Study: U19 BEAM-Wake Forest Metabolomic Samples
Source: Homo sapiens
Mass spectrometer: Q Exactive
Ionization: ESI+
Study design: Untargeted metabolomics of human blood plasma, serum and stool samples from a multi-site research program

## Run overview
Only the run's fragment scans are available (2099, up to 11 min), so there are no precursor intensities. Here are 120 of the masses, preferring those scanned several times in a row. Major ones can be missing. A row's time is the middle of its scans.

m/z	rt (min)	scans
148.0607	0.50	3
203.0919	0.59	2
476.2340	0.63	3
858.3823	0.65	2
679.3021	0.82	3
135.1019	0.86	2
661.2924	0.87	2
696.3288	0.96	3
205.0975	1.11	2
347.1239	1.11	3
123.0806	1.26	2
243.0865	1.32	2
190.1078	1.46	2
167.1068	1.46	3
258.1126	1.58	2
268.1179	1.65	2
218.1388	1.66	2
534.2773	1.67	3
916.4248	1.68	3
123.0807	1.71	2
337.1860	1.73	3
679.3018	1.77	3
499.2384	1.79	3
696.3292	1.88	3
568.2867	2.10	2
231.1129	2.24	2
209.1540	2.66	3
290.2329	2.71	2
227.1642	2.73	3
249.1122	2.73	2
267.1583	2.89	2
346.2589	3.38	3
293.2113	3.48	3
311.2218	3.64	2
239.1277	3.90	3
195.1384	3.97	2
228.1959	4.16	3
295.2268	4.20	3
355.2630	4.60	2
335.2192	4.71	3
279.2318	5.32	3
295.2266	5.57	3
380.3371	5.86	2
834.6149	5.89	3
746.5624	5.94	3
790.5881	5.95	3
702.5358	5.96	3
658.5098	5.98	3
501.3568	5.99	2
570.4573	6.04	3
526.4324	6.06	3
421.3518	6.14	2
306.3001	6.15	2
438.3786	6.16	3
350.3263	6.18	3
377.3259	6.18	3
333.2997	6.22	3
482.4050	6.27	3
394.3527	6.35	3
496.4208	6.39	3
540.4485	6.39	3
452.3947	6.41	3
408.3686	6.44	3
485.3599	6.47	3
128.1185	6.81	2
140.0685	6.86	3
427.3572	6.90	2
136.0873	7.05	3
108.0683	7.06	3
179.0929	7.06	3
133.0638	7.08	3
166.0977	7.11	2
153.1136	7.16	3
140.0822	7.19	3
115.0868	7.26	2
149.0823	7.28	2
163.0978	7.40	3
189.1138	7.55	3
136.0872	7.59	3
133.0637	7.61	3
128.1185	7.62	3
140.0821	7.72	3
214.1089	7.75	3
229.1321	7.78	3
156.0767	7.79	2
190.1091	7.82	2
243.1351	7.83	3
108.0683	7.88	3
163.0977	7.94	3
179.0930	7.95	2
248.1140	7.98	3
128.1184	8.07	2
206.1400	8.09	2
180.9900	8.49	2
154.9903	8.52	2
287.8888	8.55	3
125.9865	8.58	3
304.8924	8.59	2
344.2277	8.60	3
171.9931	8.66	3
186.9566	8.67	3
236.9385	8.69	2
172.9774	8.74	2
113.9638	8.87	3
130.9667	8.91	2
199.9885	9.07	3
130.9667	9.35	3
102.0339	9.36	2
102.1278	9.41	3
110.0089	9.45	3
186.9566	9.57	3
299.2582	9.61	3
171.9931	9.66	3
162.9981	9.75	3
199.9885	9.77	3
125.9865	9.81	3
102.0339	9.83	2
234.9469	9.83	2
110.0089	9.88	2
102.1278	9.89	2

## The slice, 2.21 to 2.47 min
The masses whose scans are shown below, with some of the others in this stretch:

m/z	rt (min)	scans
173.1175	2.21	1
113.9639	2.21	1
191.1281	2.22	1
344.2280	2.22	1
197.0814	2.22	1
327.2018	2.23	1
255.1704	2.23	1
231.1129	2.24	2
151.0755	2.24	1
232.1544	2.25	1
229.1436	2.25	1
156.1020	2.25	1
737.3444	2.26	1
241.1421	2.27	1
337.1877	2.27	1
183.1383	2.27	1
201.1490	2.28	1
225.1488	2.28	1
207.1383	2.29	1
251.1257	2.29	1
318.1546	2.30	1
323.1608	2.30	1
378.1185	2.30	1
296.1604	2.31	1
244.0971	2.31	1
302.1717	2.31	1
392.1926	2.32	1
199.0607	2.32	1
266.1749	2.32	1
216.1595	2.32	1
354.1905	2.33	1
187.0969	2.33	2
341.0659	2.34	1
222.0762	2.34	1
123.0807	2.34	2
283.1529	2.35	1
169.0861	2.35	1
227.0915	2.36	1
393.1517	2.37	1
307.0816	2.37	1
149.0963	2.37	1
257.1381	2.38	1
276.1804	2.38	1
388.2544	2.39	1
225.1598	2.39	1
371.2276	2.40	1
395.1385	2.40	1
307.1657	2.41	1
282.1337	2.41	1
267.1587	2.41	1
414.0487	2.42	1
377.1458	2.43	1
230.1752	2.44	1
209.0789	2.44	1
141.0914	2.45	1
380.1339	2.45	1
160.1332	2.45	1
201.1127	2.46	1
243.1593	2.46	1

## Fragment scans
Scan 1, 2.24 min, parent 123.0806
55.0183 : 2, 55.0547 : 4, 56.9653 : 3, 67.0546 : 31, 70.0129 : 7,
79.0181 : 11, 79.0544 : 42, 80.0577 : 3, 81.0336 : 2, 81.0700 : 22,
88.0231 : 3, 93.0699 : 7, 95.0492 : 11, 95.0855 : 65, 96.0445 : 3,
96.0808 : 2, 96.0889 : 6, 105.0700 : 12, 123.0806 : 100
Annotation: Composition C8H11O+; not identified further.
Assigned peaks:
- 123.0806 = C8H11O+ precursor
- 105.0700 = C8H9+ (loss of H2O)
- 95.0855 = C7H11+ (loss of CO)
- 95.0492 = C6H7O+ (loss of C2H4)
- 93.0699 = C7H9+ (loss of CH2O)
- 81.0700 = C6H9+ (loss of C2H2O)
- 79.0544 = C6H7+ (loss of C2H4O)
- 79.0181 = C5H3O+ (loss of C3H8)
- 67.0546 = C5H7+ (loss of C3H4O)
- 55.0547 = C4H7+ (loss of C4H4O)

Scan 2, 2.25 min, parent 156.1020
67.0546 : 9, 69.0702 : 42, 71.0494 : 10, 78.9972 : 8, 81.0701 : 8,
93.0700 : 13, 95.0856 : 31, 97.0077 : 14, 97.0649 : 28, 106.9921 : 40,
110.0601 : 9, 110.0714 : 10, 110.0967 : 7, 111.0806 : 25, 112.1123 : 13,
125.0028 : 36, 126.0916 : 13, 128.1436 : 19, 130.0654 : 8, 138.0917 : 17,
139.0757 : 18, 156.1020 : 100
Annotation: Likely formula C8H13NO2 ([M+H]+, ion C8H14NO2+).
Assigned peaks:
- 156.1020 = C8H14NO2+ precursor
- 139.0757 = C8H11O2+ (loss of NH3)
- 138.0917 = C8H12NO+ (loss of H2O)
- 126.0916 = C7H12NO+ (loss of CH2O)
- 112.1123 = C7H14N+ (loss of CO2)
- 111.0806 = C7H11O+ (loss of CH3NO)
- 110.0967 = C7H12N+ (loss of CH2O2)
- 110.0601 = C6H8NO+ (loss of C2H6O)
- 97.0649 = C6H9O+ (loss of C2H5NO)
- 95.0856 = C7H11+ (loss of CH3NO2)
- 93.0700 = C7H9+ (loss of CH5NO2)
- 81.0701 = C6H9+ (loss of C2H5NO2)
- 71.0494 = C4H7O+ (loss of C4H7NO)
- 69.0702 = C5H9+ (loss of C3H5NO2)
- 67.0546 = C5H7+ (loss of C3H7NO2)

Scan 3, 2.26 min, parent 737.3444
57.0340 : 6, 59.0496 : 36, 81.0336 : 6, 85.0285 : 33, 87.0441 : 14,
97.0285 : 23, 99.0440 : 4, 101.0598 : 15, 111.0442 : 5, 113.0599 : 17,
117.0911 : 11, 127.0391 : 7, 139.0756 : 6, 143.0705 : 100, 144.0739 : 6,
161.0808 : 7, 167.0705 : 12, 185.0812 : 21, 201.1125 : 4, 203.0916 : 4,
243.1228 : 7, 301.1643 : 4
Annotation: Ranked ion formulas (unconfirmed): C30H57O20+, score 0.58; C31H53N4O16+, score 0.21; C41H54O10P+, score 0.15. If right, neutral C30H56O20, [M+H]+. Under C30H57O20+: peaks explained: 301.1643 C15H25O6+, 243.1228 C12H19O5+, 203.0916 C9H15O5+, 201.1125 C10H17O4+, 185.0812 C9H13O4+, 167.0705 C9H11O3+, 161.0808 C7H13O4+, 143.0705 C7H11O3+, 139.0756 C8H11O2+, 127.0391 C6H7O3+, 117.0911 C6H13O2+, 113.0599 C6H9O2+, 111.0442 C6H7O2+, 101.0598 C5H9O2+, 99.0440 C5H7O2+, 97.0285 C5H5O2+, 87.0441 C4H7O2+, 85.0285 C4H5O2+, 81.0336 C5H5O+, 59.0496 C3H7O+, 57.0340 C3H5O+. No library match.

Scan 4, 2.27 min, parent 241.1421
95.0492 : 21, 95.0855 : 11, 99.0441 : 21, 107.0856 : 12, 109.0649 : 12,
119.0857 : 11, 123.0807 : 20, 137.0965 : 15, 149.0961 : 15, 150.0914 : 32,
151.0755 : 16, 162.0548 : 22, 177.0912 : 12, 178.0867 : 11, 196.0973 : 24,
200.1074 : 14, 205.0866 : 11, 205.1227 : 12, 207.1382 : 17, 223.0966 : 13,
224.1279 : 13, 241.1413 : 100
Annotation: Mass differences fit C6H10O4 to 95.0855. Fragments with one fitting formula: 149.0961 C10H13O+, 137.0965 C9H13O+, 123.0807 C8H11O+, 119.0857 C9H11+, 109.0649 C7H9O+, 107.0856 C8H11+, 99.0441 C5H7O2+, 95.0855 C7H11+, 95.0492 C6H7O+. No confident formula. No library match.

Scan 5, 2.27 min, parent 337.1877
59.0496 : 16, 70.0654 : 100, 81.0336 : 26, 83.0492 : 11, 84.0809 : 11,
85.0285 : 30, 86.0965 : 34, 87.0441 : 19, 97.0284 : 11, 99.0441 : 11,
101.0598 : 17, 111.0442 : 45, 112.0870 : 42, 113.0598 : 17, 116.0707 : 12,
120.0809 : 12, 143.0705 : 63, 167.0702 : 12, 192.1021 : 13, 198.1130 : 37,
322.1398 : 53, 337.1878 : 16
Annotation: Fragments with one fitting formula: 143.0705 C7H11O3+, 120.0809 C8H10N+, 116.0707 C5H10NO2+, 113.0598 C6H9O2+, 112.0870 C5H10N3+, 111.0442 C6H7O2+, 101.0598 C5H9O2+, 99.0441 C5H7O2+, 97.0284 C5H5O2+, 87.0441 C4H7O2+, 86.0965 C5H12N+, 85.0285 C4H5O2+, 84.0809 C5H10N+, 83.0492 C5H7O+, 81.0336 C5H5O+, 70.0654 C4H8N+, 59.0496 C3H7O+. No confident formula. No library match.

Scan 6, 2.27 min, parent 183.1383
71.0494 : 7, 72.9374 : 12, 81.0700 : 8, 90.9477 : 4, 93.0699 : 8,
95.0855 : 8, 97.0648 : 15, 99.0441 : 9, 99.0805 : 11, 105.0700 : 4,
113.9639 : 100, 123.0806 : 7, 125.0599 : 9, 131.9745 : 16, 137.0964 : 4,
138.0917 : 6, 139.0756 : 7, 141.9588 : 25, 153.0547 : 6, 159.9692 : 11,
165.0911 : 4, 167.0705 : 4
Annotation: Composition C11H19O2+; not identified further. A better scan would help confirm this. Much of the strong signal is not assigned to this ion.

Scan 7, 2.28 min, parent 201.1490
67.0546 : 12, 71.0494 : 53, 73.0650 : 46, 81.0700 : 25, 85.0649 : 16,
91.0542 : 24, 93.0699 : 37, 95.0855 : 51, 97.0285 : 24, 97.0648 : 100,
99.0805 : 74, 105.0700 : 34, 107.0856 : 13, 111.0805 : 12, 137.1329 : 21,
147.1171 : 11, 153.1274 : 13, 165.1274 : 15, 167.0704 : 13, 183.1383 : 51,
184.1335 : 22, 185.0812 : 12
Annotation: Composition C11H21O3+; not identified further.
Assigned peaks:
- 183.1383 = C11H19O2+ (loss of H2O)
- 165.1274 = C11H17O+ (loss of 2 H2O)
- 153.1274 = C10H17O+ (loss of CH4O2)
- 147.1171 = C11H15+ (loss of 3 H2O)
- 137.1329 = C10H17+ (loss of CH2O2 + H2O)
- 111.0805 = C7H11O+ (loss of C4H10O2)
- 107.0856 = C8H11+
- 105.0700 = C8H9+
- 99.0805 = C6H11O+
- 97.0648 = C6H9O+
- 97.0285 = C5H5O2+
- 95.0855 = C7H11+
- 93.0699 = C7H9+
- 91.0542 = C7H7+
- 85.0649 = C5H9O+
- 81.0700 = C6H9+
- 73.0650 = C4H9O+
- 71.0494 = C4H7O+
- 67.0546 = C5H7+

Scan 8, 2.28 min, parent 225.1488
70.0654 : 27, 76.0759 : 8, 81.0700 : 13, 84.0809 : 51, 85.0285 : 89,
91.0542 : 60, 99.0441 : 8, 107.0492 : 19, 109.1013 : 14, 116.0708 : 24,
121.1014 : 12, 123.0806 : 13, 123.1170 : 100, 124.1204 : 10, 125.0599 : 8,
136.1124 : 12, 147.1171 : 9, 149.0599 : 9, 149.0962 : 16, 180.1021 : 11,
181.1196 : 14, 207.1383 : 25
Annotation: Mass differences fit H2O to 207.1383. Fragments with one fitting formula: 149.0962 C10H13O+, 147.1171 C11H15+, 125.0599 C7H9O2+, 123.1170 C9H15+, 123.0806 C8H11O+, 121.1014 C9H13+, 109.1013 C8H13+, 107.0492 C7H7O+, 99.0441 C5H7O2+, 91.0542 C7H7+, 85.0285 C4H5O2+, 81.0700 C6H9+, 76.0759 C3H10NO+. No confident formula. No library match.

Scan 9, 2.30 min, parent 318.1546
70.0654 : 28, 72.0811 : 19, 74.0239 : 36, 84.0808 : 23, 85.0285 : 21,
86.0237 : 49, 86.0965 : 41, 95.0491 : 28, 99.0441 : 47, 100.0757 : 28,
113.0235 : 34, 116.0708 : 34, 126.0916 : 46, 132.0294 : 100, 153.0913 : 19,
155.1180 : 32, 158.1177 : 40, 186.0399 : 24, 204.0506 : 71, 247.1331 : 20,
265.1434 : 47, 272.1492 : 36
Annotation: Likely formula C14H23NO7 ([M+H]+, ion C14H24NO7+).
Assigned peaks:
- 272.1492 = C13H22NO5+ (loss of CH2O2)
- 204.0506 = C7H10NO6+
- 186.0399 = C7H8NO5+
- 158.1177 = C8H16NO2+
- 153.0913 = C9H13O2+
- 132.0294 = C4H6NO4+
- 126.0916 = C7H12NO+
- 116.0708 = C5H10NO2+
- 113.0235 = C5H5O3+
- 100.0757 = C5H10NO+
- 99.0441 = C5H7O2+
- 95.0491 = C6H7O+
- 86.0965 = C5H12N+
- 86.0237 = C3H4NO2+
- 85.0285 = C4H5O2+
- 84.0808 = C5H10N+
- 74.0239 = C2H4NO2+
- 72.0811 = C4H10N+
- 70.0654 = C4H8N+

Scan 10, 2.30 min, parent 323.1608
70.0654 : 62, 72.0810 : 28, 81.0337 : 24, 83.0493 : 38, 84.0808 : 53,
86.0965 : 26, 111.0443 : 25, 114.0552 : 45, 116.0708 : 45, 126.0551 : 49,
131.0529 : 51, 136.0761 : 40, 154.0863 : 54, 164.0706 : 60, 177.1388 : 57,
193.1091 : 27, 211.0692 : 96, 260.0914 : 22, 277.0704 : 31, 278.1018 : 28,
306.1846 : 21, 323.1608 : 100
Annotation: Ion formula probably C16H23N2O5+. This ion alone may not settle the call.
Assigned peaks:
- 323.1608 = C16H23N2O5+ precursor
- 278.1018 = C14H16NO5+ (loss of C2H7N)
- 260.0914 = C14H14NO4+
- 193.1091 = C11H15NO2+•
- 177.1388 = C11H17N2+
- 164.0706 = C9H10NO2+
- 154.0863 = C8H12NO2+
- 136.0761 = C8H10NO+
- 126.0551 = C6H8NO2+
- 116.0708 = C5H10NO2+
- 114.0552 = C5H8NO2+
- 111.0443 = C6H7O2+
- 86.0965 = C5H12N+
- 84.0808 = C5H10N+
- 83.0493 = C5H7O+
- 81.0337 = C5H5O+
- 72.0810 = C4H10N+
- 70.0654 = C4H8N+

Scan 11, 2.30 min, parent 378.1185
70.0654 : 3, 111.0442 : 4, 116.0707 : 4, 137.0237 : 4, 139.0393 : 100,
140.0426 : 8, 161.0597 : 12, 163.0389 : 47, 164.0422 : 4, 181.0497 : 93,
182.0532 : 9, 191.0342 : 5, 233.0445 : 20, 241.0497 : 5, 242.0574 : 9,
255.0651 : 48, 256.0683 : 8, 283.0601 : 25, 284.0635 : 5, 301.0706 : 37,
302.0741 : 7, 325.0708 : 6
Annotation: Composition C18H20NO8+; not identified further.
Assigned peaks:
- 325.0708 = C18H13O6+ (loss of 2 H2O + NH3)
- 301.0706 = C16H13O6+ (loss of C2H7NO2)
- 283.0601 = C16H11O5+
- 255.0651 = C15H11O4+
- 241.0497 = C14H9O4+
- 233.0445 = C12H9O5+
- 191.0342 = C10H7O4+
- 181.0497 = C9H9O4+
- 163.0389 = C9H7O3+
- 161.0597 = C10H9O2+
- 139.0393 = C7H7O3+

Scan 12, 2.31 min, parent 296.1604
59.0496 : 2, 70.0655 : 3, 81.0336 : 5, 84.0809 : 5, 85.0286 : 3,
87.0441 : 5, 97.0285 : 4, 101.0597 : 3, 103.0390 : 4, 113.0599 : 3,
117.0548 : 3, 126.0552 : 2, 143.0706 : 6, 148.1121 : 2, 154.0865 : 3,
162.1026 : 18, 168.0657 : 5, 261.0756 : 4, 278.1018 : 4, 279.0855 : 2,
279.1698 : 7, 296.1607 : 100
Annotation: Fragments with one fitting formula: 168.0657 C8H10NO3+, 162.1026 C9H12N3+, 154.0865 C8H12NO2+, 148.1121 C10H14N+, 143.0706 C7H11O3+, 126.0552 C6H8NO2+, 117.0548 C5H9O3+, 113.0599 C6H9O2+, 103.0390 C4H7O3+, 101.0597 C5H9O2+, 97.0285 C5H5O2+, 87.0441 C4H7O2+, 85.0286 C4H5O2+, 84.0809 C5H10N+, 81.0336 C5H5O+, 70.0655 C4H8N+, 59.0496 C3H7O+. No confident formula. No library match.

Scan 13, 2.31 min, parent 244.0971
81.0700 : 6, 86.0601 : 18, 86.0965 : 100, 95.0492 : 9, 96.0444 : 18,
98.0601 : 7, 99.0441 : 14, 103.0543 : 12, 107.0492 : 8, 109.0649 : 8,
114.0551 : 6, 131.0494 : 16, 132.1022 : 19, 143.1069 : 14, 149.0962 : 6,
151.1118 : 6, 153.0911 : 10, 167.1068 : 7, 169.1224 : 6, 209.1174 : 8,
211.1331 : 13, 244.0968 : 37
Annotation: Ion formula probably C14H14NO3+.

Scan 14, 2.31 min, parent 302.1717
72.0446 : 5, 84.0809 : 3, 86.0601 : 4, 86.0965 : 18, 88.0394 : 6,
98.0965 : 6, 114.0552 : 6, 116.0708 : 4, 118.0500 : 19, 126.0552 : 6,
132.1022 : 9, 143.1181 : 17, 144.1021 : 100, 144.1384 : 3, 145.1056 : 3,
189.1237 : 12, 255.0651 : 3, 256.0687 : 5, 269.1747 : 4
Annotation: Ion formula probably C13H24N3O5+. A better scan would help confirm this.
Assigned peaks:
- 189.1237 = C8H17N2O3+
- 144.1021 = C7H14NO2+
- 143.1181 = C7H15N2O+
- 132.1022 = C6H14NO2+
- 126.0552 = C6H8NO2+
- 118.0500 = C4H8NO3+
- 114.0552 = C5H8NO2+
- 98.0965 = C6H12N+
- 88.0394 = C3H6NO2+
- 86.0965 = C5H12N+
- 86.0601 = C4H8NO+
- 72.0446 = C3H6NO+

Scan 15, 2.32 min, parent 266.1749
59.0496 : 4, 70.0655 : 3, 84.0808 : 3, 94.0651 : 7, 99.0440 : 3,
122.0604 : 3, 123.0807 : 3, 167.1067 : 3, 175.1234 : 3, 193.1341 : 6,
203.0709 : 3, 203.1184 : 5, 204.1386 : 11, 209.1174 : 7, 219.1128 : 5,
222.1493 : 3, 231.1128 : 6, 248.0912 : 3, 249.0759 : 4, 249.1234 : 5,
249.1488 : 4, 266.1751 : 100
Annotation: Likely formula C15H23NO3 ([M+H]+, ion C15H24NO3+).
Assigned peaks:
- 266.1751 = C15H24NO3+ precursor
- 249.1488 = C15H21O3+ (loss of NH3)
- 222.1493 = C13H20NO2+ (loss of C2H4O)
- 209.1174 = C12H17O3+ (loss of C3H7N)
- 204.1386 = C13H18NO+ (loss of C2H6O2)
- 167.1067 = C10H15O2+ (loss of C5H9NO)
- 123.0807 = C8H11O+
- 122.0604 = C7H8NO+
- 99.0440 = C5H7O2+
- 94.0651 = C6H8N+
- 84.0808 = C5H10N+
- 70.0655 = C4H8N+
- 59.0496 = C3H7O+

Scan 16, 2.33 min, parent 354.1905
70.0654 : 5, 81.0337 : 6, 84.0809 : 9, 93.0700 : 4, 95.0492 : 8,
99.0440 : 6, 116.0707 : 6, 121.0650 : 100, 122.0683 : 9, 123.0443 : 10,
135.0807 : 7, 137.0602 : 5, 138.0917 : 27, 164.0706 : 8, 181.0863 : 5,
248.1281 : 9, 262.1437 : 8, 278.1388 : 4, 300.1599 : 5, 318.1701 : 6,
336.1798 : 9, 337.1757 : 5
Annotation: Likely formula C18H27NO6 ([M+H]+, ion C18H28NO6+). Class: Phenols.
Assigned peaks:
- 336.1798 = C18H26NO5+ (loss of H2O)
- 318.1701 = C18H24NO4+ (loss of 2 H2O)
- 300.1599 = C18H22NO3+ (loss of 3 H2O)
- 278.1388 = C15H20NO4+ (loss of C3H8O2)
- 262.1437 = C15H20NO3+ (loss of C3H8O3)
- 248.1281 = C14H18NO3+
- 181.0863 = C10H13O3+
- 164.0706 = C9H10NO2+
- 138.0917 = C8H12NO+
- 137.0602 = C8H9O2+
- 135.0807 = C9H11O+
- 123.0443 = C7H7O2+
- 121.0650 = C8H9O+
- 116.0707 = C5H10NO2+
- 99.0440 = C5H7O2+
- 95.0492 = C6H7O+
- 93.0700 = C7H9+
- 84.0809 = C5H10N+
- 81.0337 = C5H5O+
- 70.0654 = C4H8N+

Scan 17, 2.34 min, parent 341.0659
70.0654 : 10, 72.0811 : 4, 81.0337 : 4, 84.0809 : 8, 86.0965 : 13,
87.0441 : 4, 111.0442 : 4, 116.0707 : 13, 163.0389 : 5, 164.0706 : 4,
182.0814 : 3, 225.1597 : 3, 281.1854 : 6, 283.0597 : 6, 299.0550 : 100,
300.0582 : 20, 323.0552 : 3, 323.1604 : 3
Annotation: Mass differences fit C2H2O to 299.0550. Fragments with one fitting formula: 116.0707 C5H10NO2+, 86.0965 C5H12N+, 84.0809 C5H10N+, 70.0654 C4H8N+. Ranked ion formulas (unconfirmed): C10H17N2O9S+, score 0.16. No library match.

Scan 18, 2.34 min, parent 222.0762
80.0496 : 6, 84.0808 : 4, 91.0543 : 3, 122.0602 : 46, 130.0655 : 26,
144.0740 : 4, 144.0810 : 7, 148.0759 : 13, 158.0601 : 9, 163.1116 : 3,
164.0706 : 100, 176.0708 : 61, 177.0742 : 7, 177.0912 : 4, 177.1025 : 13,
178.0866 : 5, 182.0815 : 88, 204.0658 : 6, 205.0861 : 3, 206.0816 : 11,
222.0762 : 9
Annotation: Likely formula C11H11NO4 ([M+H]+, ion C11H12NO4+).
Assigned peaks:
- 222.0762 = C11H12NO4+ precursor
- 204.0658 = C11H10NO3+ (loss of H2O)
- 178.0866 = C10H12NO2+ (loss of CO2)
- 176.0708 = C10H10NO2+ (loss of CH2O2)
- 164.0706 = C9H10NO2+ (loss of C2H2O2)
- 158.0601 = C10H8NO+ (loss of CH2O2 + H2O)
- 148.0759 = C9H10NO+ (loss of C2H2O3)
- 144.0810 = C10H10N+ (loss of CH2O4)
- 130.0655 = C9H8N+ (loss of C2H4O4)
- 122.0602 = C7H8NO+
- 80.0496 = C5H6N+

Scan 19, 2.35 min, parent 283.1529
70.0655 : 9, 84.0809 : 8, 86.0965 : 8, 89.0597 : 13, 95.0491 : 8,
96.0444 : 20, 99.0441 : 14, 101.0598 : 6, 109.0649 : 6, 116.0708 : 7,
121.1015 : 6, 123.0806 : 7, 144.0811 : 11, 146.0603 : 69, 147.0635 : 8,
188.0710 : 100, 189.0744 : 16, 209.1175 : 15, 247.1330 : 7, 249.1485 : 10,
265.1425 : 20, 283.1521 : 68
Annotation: Ion formula probably C13H24NaO5+. A better scan would help confirm this. Much of the strong signal is not assigned to this ion.

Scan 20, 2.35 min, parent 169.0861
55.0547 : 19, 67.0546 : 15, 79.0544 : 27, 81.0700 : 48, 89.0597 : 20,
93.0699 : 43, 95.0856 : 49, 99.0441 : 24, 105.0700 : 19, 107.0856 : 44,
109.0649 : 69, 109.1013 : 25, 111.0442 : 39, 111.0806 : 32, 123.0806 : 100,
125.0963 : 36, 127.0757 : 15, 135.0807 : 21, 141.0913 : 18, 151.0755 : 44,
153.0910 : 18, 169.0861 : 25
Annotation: Composition C9H13O3+; not identified further. A better scan would help confirm this.
Assigned peaks:
- 169.0861 = C9H13O3+ precursor
- 151.0755 = C9H11O2+ (loss of H2O)
- 141.0913 = C8H13O2+ (loss of CO)
- 127.0757 = C7H11O2+ (loss of C2H2O)
- 125.0963 = C8H13O+ (loss of CO2)
- 123.0806 = C8H11O+ (loss of CH2O2)
- 111.0806 = C7H11O+ (loss of C2H2O2)
- 111.0442 = C6H7O2+ (loss of C3H6O)
- 109.0649 = C7H9O+ (loss of C2H4O2)
- 107.0856 = C8H11+ (loss of CH2O3)
- 105.0700 = C8H9+ (loss of CH2O2 + H2O)
- 99.0441 = C5H7O2+ (loss of C4H6O)
- 95.0856 = C7H11+ (loss of C2H2O3)
- 93.0699 = C7H9+ (loss of C2H4O3)
- 89.0597 = C4H9O2+ (loss of C5H4O)
- 81.0700 = C6H9+ (loss of C3H4O3)
- 79.0544 = C6H7+ (loss of C3H6O3)
- 67.0546 = C5H7+
- 55.0547 = C4H7+

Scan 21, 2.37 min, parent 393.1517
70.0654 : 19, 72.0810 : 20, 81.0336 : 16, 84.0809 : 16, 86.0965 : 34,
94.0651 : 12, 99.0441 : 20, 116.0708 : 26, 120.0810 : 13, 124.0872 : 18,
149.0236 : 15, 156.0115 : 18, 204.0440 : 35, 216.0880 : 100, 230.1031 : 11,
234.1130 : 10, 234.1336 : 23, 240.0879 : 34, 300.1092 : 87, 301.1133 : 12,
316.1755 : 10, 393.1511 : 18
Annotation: Fragments with one fitting formula: 124.0872 C6H10N3+, 120.0810 C8H10N+, 116.0708 C5H10NO2+, 99.0441 C5H7O2+, 94.0651 C6H8N+, 86.0965 C5H12N+, 84.0809 C5H10N+, 81.0336 C5H5O+, 72.0810 C4H10N+, 70.0654 C4H8N+. Ranked ion formulas (unconfirmed): C16H21N6O6+, score 0.32. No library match.

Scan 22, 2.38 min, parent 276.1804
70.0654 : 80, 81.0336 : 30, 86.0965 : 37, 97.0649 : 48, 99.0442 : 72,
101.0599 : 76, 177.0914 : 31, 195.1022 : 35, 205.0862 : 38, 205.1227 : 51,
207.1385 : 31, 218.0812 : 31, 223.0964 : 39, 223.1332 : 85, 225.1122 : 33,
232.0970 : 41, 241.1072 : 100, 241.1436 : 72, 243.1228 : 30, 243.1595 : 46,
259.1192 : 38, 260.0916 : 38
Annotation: Composition C13H26NO5+; not identified further. A better scan would help confirm this.
Assigned peaks:
- 241.1436 = C13H21O4+ (loss of H2O + NH3)
- 223.1332 = C13H19O3+ (loss of 2 H2O + NH3)
- 205.1227 = C13H17O2+
- 195.1022 = C11H15O3+
- 177.0914 = C11H13O2+
- 101.0599 = C5H9O2+
- 99.0442 = C5H7O2+
- 97.0649 = C6H9O+
- 81.0336 = C5H5O+

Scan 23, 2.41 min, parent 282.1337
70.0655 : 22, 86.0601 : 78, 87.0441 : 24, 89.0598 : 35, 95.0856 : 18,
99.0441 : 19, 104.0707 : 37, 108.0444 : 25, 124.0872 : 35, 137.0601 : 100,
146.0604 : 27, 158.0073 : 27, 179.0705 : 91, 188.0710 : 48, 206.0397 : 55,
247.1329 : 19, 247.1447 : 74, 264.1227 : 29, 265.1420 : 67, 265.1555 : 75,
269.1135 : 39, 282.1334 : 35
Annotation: Composition C14H20NO5+; not identified further.
Assigned peaks:
- 282.1334 = C14H20NO5+ precursor
- 264.1227 = C14H18NO4+ (loss of H2O)
- 188.0710 = C11H10NO2+
- 179.0705 = C10H11O3+
- 146.0604 = C9H8NO+
- 137.0601 = C8H9O2+
- 108.0444 = C6H6NO+
- 104.0707 = C4H10NO2+
- 99.0441 = C5H7O2+
- 95.0856 = C7H11+
- 89.0598 = C4H9O2+
- 87.0441 = C4H7O2+
- 86.0601 = C4H8NO+
- 70.0655 = C4H8N+

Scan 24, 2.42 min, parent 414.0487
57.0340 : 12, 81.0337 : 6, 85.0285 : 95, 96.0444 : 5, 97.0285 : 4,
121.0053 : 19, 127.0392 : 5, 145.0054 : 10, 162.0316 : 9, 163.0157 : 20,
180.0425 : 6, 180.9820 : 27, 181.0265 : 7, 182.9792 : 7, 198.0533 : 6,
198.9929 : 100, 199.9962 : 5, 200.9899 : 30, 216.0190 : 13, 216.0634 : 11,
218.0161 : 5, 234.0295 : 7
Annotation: Composition C12H23Cl3NO8+; not identified further.
Assigned peaks:
- 234.0295 = C6H14Cl2NO4+
- 216.0634 = C6H15ClNO5+
- 216.0190 = C6H12Cl2NO3+
- 198.9929 = C6H9Cl2O3+
- 198.0533 = C6H13ClNO4+
- 181.0265 = C6H10ClO4+
- 180.9820 = C6H7Cl2O2+
- 180.0425 = C6H11ClNO3+
- 163.0157 = C6H8ClO3+
- 162.0316 = C6H9ClNO2+
- 145.0054 = C6H6ClO2+
- 127.0392 = C6H7O3+
- 121.0053 = C4H6ClO2+
- 97.0285 = C5H5O2+
- 85.0285 = C4H5O2+
- 81.0337 = C5H5O+
- 57.0340 = C3H5O+

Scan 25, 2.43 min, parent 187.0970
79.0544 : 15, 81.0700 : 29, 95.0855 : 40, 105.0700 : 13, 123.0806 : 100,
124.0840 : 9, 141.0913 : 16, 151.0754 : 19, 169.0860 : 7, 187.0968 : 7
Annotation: Composition C9H15O4+; not identified further.
Assigned peaks:
- 187.0968 = C9H15O4+ precursor
- 169.0860 = C9H13O3+ (loss of H2O)
- 151.0754 = C9H11O2+ (loss of 2 H2O)
- 141.0913 = C8H13O2+ (loss of CH2O2)
- 123.0806 = C8H11O+ (loss of CH2O2 + H2O)
- 105.0700 = C8H9+
- 95.0855 = C7H11+ (loss of C2H4O4)
- 81.0700 = C6H9+
- 79.0544 = C6H7+

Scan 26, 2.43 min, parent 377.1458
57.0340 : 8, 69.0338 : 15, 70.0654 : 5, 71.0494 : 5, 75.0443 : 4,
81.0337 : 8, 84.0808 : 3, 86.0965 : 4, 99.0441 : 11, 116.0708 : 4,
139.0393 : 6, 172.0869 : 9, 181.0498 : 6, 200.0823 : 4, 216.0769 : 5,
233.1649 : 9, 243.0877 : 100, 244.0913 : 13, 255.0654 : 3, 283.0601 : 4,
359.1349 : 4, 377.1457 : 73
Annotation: Tentative: Riboflavin (C17H20N4O6, [M+H]+), Cc1cc2nc3c(=O)[nH]c(=O)nc-3n(CC(O)C(O)C(O)CO)c2cc1C, or a close isomer.
Assigned peaks:
- 377.1457 = C17H21N4O6+ precursor
- 359.1349 = C17H19N4O5+ (loss of H2O)
- 243.0877 = C12H11N4O2+
- 216.0769 = C11H10N3O2+
- 200.0823 = C11H10N3O+
- 172.0869 = C10H10N3+
- 99.0441 = C5H7O2+
- 81.0337 = C5H5O+
- 75.0443 = C3H7O2+
- 71.0494 = C4H7O+
- 69.0338 = C4H5O+
- 57.0340 = C3H5O+

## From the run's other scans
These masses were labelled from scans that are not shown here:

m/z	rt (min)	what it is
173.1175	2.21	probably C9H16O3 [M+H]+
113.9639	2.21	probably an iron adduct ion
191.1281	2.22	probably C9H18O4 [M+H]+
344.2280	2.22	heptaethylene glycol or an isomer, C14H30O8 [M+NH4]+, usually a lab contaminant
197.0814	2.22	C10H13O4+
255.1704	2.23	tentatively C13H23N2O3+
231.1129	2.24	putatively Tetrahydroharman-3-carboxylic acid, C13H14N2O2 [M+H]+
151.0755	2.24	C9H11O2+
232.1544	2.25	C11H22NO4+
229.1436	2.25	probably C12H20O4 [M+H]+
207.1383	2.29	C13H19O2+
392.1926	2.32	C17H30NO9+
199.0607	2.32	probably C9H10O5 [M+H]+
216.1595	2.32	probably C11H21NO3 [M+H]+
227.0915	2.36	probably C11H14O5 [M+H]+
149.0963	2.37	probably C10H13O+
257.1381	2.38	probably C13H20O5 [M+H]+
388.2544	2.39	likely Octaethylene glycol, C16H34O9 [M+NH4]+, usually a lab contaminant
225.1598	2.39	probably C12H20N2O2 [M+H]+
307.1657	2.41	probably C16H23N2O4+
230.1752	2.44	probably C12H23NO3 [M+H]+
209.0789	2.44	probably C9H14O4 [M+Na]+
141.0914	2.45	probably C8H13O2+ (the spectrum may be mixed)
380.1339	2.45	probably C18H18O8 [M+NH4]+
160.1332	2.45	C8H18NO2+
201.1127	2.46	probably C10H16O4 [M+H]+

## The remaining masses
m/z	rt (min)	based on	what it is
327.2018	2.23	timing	probably [M+H]+ of the molecule that gives 344.2280 (heptaethylene glycol or an isomer), usually a lab contaminant
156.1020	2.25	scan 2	probably C8H13NO2 [M+H]+
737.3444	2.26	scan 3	unknown
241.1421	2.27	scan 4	unknown
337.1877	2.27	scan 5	unknown
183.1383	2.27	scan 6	probably C11H19O2+ (the spectrum may be mixed)
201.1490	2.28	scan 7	C11H21O3+
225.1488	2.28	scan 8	unknown
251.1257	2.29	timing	probably [M+Na]+ of the molecule that gives 229.1436 (C12H20O4)
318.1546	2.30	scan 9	probably C14H23NO7 [M+H]+
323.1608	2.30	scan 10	tentatively C16H23N2O5+
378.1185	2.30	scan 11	C18H20NO8+
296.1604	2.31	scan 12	unknown
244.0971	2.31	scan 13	tentatively C14H14NO3+
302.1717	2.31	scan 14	tentatively C13H24N3O5+
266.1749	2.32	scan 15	probably C15H23NO3 [M+H]+
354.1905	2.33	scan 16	probably C18H27NO6 [M+H]+
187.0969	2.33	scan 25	C9H15O4+
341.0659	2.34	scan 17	unknown
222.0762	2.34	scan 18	probably C11H11NO4 [M+H]+
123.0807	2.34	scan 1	C8H11O+
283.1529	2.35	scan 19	tentatively C13H24NaO5+ (the spectrum may be mixed)
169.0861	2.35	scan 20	probably C9H13O3+
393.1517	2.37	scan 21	unknown
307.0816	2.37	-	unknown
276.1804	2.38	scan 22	probably C13H26NO5+
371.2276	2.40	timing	probably [M+H]+ of the molecule that gives 388.2544 (likely Octaethylene glycol), usually a lab contaminant
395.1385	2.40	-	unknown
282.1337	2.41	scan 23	C14H20NO5+
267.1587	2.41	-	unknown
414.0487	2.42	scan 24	C12H23Cl3NO8+
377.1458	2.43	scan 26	tentatively Riboflavin or an isomer, C17H20N4O6 [M+H]+
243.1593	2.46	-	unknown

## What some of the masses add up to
- At 2.22 min, 2 masses probably come from one molecule, heptaethylene glycol or an isomer (C14H30O8), usually a lab contaminant: 344.2280 [M+NH4]+ and 327.2018 [M+H]+.
- At 2.25 min, 2 masses probably come from one molecule, C12H20O4: 229.1436 [M+H]+ and 251.1257 [M+Na]+.
- At 2.39 min, 2 masses probably come from one molecule, likely Octaethylene glycol (C16H34O9), usually a lab contaminant: 388.2544 [M+NH4]+ and 371.2276 [M+H]+.